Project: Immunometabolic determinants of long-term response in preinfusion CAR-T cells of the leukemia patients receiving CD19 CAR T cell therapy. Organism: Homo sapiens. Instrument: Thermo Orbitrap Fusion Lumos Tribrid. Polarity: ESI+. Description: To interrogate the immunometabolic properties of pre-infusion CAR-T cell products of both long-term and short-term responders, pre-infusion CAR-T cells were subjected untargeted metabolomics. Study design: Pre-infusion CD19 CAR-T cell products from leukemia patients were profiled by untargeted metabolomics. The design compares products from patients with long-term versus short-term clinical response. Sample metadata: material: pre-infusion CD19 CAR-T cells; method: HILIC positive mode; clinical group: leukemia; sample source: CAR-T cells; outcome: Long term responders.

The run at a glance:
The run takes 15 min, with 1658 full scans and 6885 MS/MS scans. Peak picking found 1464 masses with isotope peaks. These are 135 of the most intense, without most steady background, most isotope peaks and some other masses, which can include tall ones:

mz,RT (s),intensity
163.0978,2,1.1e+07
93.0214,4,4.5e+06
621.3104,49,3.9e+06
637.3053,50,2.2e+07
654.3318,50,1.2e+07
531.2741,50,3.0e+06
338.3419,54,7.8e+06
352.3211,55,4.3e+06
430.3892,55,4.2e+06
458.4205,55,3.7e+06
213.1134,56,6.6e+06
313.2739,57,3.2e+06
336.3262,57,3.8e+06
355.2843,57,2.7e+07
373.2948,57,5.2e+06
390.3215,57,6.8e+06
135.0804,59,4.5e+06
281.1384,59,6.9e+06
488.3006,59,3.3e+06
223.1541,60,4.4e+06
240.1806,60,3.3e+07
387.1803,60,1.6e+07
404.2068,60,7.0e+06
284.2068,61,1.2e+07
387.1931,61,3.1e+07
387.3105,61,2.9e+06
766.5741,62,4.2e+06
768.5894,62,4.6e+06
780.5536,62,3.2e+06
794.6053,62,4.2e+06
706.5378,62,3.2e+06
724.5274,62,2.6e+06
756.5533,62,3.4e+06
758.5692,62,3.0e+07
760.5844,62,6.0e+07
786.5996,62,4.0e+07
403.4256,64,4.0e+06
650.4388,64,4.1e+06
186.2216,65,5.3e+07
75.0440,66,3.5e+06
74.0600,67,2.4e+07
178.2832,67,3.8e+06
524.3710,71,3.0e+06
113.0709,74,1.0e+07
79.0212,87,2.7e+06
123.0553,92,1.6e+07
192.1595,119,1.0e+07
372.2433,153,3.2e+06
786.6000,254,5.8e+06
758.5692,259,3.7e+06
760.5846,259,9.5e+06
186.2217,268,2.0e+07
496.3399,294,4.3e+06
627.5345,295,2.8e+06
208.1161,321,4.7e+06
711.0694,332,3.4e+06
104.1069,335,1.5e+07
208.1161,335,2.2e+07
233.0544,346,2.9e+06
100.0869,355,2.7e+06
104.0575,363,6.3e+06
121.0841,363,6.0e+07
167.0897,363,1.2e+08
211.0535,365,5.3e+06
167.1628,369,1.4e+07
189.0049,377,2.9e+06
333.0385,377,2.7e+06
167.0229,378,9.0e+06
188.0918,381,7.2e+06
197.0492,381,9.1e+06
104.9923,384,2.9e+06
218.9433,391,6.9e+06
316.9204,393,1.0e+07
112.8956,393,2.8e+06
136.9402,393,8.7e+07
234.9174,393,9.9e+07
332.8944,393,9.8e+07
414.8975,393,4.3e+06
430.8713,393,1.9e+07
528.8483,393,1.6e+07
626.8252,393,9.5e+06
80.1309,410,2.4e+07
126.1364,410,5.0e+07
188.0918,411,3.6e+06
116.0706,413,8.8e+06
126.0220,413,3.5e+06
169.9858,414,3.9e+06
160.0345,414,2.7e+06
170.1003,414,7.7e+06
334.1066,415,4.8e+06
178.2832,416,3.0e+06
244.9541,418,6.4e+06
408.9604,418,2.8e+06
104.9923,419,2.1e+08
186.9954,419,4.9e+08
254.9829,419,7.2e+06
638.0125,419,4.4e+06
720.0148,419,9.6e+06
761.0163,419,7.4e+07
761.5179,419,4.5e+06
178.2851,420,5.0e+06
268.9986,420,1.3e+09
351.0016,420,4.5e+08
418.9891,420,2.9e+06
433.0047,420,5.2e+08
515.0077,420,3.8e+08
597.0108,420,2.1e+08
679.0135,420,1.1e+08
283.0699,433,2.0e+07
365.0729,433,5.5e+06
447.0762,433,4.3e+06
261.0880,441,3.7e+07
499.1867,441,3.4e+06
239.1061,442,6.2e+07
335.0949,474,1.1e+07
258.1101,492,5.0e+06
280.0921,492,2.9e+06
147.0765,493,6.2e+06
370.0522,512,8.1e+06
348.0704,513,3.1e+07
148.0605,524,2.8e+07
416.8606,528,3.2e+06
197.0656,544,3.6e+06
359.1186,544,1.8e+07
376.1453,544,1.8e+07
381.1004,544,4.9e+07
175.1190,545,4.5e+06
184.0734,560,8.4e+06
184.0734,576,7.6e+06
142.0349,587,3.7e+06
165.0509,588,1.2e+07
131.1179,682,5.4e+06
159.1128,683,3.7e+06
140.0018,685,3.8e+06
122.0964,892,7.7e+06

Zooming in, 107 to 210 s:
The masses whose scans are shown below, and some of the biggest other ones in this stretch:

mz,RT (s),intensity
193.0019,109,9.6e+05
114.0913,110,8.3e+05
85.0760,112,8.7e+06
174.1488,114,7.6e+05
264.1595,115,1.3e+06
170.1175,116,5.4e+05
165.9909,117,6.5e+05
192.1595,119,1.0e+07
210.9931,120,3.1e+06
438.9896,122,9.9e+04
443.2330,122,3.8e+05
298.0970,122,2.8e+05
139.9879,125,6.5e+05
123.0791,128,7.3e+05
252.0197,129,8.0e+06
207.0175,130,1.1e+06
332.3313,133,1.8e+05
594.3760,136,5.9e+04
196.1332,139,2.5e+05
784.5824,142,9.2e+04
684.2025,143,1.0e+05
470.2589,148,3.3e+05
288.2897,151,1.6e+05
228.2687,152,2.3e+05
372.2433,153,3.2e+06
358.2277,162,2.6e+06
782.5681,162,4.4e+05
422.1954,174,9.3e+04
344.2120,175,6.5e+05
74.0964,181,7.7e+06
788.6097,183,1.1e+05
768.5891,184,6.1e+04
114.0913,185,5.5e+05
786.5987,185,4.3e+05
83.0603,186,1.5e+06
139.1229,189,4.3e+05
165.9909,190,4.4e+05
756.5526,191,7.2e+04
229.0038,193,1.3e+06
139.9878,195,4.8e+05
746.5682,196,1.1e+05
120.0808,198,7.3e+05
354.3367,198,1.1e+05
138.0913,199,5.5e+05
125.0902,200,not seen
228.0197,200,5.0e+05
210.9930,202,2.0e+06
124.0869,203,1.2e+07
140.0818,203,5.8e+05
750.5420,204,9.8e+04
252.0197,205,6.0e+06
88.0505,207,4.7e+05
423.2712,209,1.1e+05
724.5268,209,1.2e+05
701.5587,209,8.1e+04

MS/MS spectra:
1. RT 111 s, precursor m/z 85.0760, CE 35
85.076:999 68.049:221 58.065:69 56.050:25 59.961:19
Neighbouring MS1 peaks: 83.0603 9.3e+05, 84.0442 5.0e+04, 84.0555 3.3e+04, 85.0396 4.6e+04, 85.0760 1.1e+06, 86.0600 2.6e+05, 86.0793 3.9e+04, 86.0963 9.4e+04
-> Neutral losses: NH3 to 68.049, HCN to 58.065. Ion C4H9N2+, likely [M+H]+ of C4H8N2; structure open.
Chance of each structure for C4H8N2 [M+H]+: 4-aminobutanenitrile, N#CCCCN, p=0.09 | 2-methylpropane-1,3-diimine, CC(C=N)C=N, p=0.04 | not listed, p=0.87

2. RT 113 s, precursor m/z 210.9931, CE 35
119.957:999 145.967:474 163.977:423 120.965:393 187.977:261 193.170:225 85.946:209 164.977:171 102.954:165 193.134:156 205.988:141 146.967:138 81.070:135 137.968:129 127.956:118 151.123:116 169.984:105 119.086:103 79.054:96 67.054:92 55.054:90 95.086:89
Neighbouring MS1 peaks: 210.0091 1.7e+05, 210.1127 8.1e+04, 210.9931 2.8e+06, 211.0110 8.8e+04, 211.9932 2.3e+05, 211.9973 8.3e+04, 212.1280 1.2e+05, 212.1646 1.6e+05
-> Likely inorganic or metal-containing ion.

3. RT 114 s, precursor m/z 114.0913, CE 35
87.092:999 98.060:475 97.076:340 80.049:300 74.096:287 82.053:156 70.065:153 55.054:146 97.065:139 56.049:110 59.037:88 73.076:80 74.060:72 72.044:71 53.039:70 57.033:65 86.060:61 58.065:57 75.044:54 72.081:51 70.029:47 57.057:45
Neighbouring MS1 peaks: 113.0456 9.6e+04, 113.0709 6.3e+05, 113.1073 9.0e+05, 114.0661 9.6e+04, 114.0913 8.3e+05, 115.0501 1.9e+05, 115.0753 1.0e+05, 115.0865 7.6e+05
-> Neutral losses: NH3 to 97.065. Composition C6H12NO+; not identified further. Possibly formed in the source.

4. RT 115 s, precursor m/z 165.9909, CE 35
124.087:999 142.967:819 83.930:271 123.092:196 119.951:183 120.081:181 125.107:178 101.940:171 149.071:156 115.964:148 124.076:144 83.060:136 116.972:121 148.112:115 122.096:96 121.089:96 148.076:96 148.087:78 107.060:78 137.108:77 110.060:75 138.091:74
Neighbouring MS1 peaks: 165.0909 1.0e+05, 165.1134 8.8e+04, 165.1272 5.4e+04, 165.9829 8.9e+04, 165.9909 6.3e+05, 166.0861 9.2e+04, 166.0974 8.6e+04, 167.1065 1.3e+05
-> No confident formula. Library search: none.

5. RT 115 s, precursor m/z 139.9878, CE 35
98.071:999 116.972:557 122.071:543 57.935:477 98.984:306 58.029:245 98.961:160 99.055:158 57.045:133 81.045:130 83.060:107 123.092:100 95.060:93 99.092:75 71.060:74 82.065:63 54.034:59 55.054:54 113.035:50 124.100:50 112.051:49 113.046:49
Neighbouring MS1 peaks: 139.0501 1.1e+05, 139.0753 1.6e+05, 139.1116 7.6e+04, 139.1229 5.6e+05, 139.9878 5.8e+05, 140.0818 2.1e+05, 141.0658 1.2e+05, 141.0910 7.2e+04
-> No confident formula. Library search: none.

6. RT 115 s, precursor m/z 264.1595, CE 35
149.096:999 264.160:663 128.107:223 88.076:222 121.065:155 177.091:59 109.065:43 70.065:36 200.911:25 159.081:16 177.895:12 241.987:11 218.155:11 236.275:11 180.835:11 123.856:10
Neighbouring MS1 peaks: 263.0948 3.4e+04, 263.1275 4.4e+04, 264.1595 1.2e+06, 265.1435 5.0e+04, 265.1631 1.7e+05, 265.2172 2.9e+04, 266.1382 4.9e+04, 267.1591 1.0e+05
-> [M+H]+ of C15H21NO3; a weak lead is 1-(4-methoxyphenyl)-2-methyl-2-morpholin-4-ylpropan-1-one, COc1ccc(C(=O)C(C)(C)N2CCOCC2)cc1 or something close to it.
Chance of each structure for C15H21NO3 [M+H]+: 1-(4-methoxyphenyl)-2-methyl-2-morpholin-4-ylpropan-1-one, COc1ccc(C(=O)C(C)(C)N2CCOCC2)cc1, p=0.34 | 1-(3-methoxyphenyl)-2-methyl-2-morpholin-4-ylpropan-1-one, COc1cccc(C(=O)C(C)(C)N2CCOCC2)c1, p=0.26 | not listed, p=0.40

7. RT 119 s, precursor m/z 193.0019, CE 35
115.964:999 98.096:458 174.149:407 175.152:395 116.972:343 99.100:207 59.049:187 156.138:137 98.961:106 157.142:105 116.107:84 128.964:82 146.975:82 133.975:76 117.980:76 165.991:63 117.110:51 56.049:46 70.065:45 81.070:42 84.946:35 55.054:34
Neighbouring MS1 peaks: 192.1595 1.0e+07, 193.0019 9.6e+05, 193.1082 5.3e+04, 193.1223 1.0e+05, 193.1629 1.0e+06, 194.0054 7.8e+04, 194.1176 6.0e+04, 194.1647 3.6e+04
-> Likely nickel adduct ion: NiC6H7N4+. The spectrum may be mixed.

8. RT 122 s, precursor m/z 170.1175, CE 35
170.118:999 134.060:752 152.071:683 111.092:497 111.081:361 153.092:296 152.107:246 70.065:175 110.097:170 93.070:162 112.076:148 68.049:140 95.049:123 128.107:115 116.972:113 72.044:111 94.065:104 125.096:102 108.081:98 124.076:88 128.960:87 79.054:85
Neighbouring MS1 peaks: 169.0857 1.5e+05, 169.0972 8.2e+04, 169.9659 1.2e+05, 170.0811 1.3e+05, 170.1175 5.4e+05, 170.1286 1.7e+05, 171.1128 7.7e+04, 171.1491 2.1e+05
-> Neutral losses: NH3 to 153.092, H2O to 152.107, C2H2O to 128.107, C2H4O2 to 110.097. Ion C9H16NO2+, likely [M+H]+ of C9H15NO2; structure open.

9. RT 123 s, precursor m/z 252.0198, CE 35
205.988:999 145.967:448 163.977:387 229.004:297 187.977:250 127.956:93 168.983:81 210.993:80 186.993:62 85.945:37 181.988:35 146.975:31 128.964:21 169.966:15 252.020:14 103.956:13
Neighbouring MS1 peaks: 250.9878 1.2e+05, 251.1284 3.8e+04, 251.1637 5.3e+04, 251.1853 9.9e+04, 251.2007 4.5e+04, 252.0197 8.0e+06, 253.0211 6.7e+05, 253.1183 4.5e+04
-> Likely inorganic or metal-containing ion.

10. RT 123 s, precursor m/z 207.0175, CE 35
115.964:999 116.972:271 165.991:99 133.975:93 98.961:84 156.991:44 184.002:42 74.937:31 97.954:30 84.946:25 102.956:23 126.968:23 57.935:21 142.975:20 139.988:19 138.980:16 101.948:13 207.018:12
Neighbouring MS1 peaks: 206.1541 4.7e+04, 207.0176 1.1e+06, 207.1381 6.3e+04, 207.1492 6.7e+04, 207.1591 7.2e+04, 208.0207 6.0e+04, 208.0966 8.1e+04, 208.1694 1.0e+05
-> Likely inorganic or metal-containing ion.

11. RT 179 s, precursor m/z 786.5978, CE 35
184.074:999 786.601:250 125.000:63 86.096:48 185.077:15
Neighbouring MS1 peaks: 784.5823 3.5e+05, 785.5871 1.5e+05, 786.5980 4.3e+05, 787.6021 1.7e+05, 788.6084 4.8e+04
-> Fragment formulas: 184.074 C5H15NO4P+, 125.000 C2H6O4P+, 86.096 C5H12N+. Composition C44H85NO8P+; not identified further.

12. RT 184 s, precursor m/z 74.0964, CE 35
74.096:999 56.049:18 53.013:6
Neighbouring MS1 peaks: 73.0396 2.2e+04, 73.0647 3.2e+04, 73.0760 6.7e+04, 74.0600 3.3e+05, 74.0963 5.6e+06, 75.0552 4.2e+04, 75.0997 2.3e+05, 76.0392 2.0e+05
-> Tentative composition C4H12N+. This scan alone may not settle the call.

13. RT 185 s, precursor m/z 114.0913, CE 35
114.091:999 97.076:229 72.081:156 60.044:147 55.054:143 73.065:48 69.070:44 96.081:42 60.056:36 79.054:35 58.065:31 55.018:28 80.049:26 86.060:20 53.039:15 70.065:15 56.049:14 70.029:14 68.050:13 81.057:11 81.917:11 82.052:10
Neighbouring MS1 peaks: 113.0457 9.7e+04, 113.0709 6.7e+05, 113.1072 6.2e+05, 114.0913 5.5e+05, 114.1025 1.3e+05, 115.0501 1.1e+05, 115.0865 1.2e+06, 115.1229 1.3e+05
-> Neutral losses: H2O to 96.081, H2O + NH3 to 79.054, C2H2O to 72.081, CH3NO to 69.070. Composition C6H12NO+; not identified further.

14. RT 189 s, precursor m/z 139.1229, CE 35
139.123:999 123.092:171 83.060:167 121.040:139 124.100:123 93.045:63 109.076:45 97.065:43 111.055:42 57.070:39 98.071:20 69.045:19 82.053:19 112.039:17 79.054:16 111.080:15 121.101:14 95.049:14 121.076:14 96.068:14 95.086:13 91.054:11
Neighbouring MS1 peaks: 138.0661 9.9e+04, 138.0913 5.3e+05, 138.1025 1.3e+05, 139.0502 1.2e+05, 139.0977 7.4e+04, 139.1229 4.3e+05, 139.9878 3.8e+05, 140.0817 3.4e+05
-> Neutral losses: C4H8 to 83.060. Composition C8H15N2+; not identified further. This scan alone may not settle the call. The spectrum may be mixed.

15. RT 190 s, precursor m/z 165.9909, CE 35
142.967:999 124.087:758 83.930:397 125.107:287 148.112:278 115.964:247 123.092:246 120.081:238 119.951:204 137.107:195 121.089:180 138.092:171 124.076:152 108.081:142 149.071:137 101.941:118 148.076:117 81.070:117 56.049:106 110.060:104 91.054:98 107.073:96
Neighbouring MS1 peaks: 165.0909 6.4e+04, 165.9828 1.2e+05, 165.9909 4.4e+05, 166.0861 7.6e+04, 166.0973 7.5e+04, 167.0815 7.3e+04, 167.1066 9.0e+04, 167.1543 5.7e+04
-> No confident formula. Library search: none.

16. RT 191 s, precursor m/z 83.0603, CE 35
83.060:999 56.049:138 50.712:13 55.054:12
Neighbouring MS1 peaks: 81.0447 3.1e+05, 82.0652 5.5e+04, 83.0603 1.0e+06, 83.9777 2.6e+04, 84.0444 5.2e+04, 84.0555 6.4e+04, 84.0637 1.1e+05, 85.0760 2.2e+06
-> Neutral losses: HCN to 56.049. Composition C4H7N2+; not identified further. Possibly formed in the source.

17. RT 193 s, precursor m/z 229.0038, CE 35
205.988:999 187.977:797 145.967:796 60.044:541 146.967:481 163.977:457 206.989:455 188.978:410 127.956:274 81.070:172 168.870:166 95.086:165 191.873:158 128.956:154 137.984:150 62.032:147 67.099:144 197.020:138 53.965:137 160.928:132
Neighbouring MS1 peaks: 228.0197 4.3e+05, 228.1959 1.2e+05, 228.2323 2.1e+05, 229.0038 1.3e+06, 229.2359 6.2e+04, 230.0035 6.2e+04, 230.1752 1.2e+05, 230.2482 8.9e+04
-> Likely inorganic or metal-containing ion. This scan alone may not settle the call.

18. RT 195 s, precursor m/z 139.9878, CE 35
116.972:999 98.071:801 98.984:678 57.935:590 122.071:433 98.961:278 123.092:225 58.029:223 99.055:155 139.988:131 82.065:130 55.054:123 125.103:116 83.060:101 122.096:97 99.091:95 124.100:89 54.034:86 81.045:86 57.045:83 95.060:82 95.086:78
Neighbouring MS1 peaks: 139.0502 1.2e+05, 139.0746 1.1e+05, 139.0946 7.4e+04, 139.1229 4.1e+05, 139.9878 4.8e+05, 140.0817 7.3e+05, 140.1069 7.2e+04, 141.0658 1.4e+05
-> No confident formula. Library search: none. The spectrum may be mixed.

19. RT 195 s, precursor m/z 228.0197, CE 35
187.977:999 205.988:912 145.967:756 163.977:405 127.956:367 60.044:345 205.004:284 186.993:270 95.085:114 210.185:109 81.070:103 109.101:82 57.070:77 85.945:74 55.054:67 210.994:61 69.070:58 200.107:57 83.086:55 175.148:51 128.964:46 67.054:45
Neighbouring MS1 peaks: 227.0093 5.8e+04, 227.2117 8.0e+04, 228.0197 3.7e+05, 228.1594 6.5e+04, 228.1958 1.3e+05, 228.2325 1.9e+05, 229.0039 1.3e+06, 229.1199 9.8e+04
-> Likely inorganic or metal-containing ion. This scan alone may not settle the call. The spectrum may be mixed.

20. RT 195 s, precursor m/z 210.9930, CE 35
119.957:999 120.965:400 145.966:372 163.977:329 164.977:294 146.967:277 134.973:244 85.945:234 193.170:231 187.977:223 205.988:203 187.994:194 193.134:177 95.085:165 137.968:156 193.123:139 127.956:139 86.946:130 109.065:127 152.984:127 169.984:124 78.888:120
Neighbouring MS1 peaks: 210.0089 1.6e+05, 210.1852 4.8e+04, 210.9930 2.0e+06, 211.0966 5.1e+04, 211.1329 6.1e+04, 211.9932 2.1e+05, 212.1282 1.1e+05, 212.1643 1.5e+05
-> Likely inorganic or metal-containing ion.

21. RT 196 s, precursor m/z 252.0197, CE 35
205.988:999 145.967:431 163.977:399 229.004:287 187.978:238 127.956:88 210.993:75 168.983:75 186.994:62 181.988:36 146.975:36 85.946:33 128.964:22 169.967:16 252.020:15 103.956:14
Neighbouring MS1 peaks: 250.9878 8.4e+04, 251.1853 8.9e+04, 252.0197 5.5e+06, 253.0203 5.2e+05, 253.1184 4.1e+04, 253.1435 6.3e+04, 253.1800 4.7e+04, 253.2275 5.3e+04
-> Likely inorganic or metal-containing ion.

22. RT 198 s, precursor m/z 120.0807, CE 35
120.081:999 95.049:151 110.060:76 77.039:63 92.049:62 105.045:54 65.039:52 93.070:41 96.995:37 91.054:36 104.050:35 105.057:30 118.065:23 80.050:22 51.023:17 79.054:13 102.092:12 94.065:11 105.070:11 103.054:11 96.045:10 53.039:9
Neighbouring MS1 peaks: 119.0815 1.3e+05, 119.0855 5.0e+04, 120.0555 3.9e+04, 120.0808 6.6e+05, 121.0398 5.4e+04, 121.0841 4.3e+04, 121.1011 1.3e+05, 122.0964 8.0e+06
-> Neutral losses: HCN to 93.070, C2H4 to 92.049. Fragments: 92.049 C6H6N+, 77.039 C6H5+. Composition C8H10N+; not identified further. Class: Pyridines and derivatives.

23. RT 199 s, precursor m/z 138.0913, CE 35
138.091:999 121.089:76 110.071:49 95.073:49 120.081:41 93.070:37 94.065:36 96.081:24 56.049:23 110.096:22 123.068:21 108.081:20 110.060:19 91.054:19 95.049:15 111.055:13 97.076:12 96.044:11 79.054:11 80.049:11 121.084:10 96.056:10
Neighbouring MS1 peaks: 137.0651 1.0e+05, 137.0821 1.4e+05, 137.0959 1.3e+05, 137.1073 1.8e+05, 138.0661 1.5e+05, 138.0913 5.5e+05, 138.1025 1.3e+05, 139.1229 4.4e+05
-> Fragment formulas: 120.081 C8H10N+, 110.096 C7H12N+, 96.081 C6H10N+, 94.065 C6H8N+, 93.070 C7H9+, 56.049 C3H6N+. Composition C8H12NO+; not identified further.
Chance of each structure for C8H12NO [M]+: 1-hydroxy-3,4,5-trimethylpyridin-1-ium, Cc1c[n+](O)cc(C)c1C, p=0.09 | 1-hydroxy-2,4,5-trimethylpyridin-1-ium, Cc1cc(C)[n+](O)cc1C, p=0.08 | not listed, p=0.83

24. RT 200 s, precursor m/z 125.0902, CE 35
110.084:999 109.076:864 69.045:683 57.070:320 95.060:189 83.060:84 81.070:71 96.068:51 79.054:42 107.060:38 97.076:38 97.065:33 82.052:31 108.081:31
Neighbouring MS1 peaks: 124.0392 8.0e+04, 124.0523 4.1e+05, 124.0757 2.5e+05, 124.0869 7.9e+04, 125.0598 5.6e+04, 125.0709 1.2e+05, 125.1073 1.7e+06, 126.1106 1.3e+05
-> Composition C6H10N3+; not identified further. What was isolated is the M+1 isotope of that ion.

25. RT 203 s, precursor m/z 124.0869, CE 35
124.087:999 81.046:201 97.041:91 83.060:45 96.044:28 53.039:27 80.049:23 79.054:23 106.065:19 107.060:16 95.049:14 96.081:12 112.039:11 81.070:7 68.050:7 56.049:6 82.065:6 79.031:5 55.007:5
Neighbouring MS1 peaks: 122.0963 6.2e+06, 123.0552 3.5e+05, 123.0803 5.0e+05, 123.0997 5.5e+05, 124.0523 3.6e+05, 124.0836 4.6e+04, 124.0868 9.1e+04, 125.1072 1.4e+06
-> Assigned ions: 83.060 C4H7N2+, 53.039 C4H5+. Ion C6H10N3+, likely [M+H]+ of C6H9N3; structure open. The spectrum may be mixed.

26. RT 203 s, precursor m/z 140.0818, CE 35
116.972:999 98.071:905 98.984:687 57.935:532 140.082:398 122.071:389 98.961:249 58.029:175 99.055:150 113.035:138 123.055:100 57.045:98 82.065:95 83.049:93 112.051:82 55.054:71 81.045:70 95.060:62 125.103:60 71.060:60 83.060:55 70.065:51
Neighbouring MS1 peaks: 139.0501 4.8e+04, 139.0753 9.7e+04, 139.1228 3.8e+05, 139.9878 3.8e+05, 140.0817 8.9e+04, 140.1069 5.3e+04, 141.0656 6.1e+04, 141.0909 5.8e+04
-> Neutral losses: H2O to 122.071, C2H2O to 98.071. Composition C6H10N3O+; not identified further. This scan alone may not settle the call. The spectrum may be mixed.

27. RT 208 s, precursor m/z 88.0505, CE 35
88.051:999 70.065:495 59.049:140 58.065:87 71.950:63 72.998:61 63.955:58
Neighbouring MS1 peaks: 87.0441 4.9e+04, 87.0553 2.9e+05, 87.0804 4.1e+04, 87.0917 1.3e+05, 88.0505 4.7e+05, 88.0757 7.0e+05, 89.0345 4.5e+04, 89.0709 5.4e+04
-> Low-mass fragments fit 59.049 C3H7O+. No confident formula. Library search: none. The spectrum may be mixed.

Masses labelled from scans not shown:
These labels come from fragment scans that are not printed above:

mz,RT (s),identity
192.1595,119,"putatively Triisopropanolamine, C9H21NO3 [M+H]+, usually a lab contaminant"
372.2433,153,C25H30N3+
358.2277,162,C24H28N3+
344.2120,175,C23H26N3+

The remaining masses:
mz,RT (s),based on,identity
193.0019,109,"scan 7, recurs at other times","probably a nickel adduct ion (perhaps background, or a peak's tail)"
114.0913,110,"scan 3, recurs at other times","C6H12NO+ (perhaps background, or a peak's tail)"
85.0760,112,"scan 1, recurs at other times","probably C4H8N2 [M+H]+ (perhaps background, or a peak's tail)"
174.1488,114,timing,"probably [M+H-H2O]+ of the molecule that gives 192.1595 (putatively Triisopropanolamine), usually a lab contaminant"
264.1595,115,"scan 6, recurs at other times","tentatively 1-(4-methoxyphenyl)-2-methyl-2-morpholin-4-ylpropan-1-one or an isomer, C15H21NO3 [M+H]+, usually a lab contaminant (perhaps background, or a peak's tail)"
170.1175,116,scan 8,probably C9H15NO2 [M+H]+
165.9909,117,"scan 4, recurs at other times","unassigned (perhaps background, or a peak's tail)"
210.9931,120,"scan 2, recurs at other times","probably an inorganic or metal-containing ion (perhaps background, or a peak's tail)"
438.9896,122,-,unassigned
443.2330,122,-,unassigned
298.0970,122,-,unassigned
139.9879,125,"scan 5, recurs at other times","unassigned (perhaps background, or a peak's tail)"
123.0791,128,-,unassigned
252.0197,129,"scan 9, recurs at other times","probably an inorganic or metal-containing ion (perhaps background, or a peak's tail)"
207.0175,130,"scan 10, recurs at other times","probably an inorganic or metal-containing ion (perhaps background, or a peak's tail)"
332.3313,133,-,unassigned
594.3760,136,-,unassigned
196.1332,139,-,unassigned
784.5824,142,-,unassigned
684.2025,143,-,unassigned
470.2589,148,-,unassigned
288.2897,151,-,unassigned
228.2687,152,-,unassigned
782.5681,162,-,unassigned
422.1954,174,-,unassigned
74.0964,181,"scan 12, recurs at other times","tentatively C4H12N+ (perhaps background, or a peak's tail)"
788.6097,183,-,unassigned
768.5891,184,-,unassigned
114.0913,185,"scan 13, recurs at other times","C6H12NO+ (perhaps background, or a peak's tail)"
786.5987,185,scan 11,C44H85NO8P+
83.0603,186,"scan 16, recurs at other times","C4H7N2+ (perhaps background, or a peak's tail)"
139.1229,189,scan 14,probably C8H15N2+ (the spectrum may be mixed)
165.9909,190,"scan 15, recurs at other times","unassigned (perhaps background, or a peak's tail)"
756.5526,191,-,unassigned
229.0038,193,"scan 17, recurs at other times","probably an inorganic or metal-containing ion (perhaps background, or a peak's tail)"
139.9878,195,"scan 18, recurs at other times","unassigned (perhaps background, or a peak's tail)"
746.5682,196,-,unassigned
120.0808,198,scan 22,C8H10N+
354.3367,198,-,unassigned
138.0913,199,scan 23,C8H12NO+
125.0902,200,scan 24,"perhaps an isotope peak of C6H10N3+ (not in the survey scan, so doubtful)"
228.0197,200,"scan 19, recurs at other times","probably an inorganic or metal-containing ion (perhaps background, or a peak's tail)"
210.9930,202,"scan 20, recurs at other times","probably an inorganic or metal-containing ion (perhaps background, or a peak's tail)"
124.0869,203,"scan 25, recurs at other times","probably C6H9N3 [M+H]+ (the spectrum may be mixed) (perhaps background, or a peak's tail)"
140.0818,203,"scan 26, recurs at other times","probably C6H10N3O+ (the spectrum may be mixed) (perhaps background, or a peak's tail)"
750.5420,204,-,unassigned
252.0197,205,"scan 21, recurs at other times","probably an inorganic or metal-containing ion (perhaps background, or a peak's tail)"
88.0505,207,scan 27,unassigned
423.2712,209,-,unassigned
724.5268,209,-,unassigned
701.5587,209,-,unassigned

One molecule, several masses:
- At 119 s, 2 masses probably come from one molecule, putatively Triisopropanolamine (C9H21NO3), usually a lab contaminant: 192.1595 [M+H]+ and 174.1488 [M+H-H2O]+.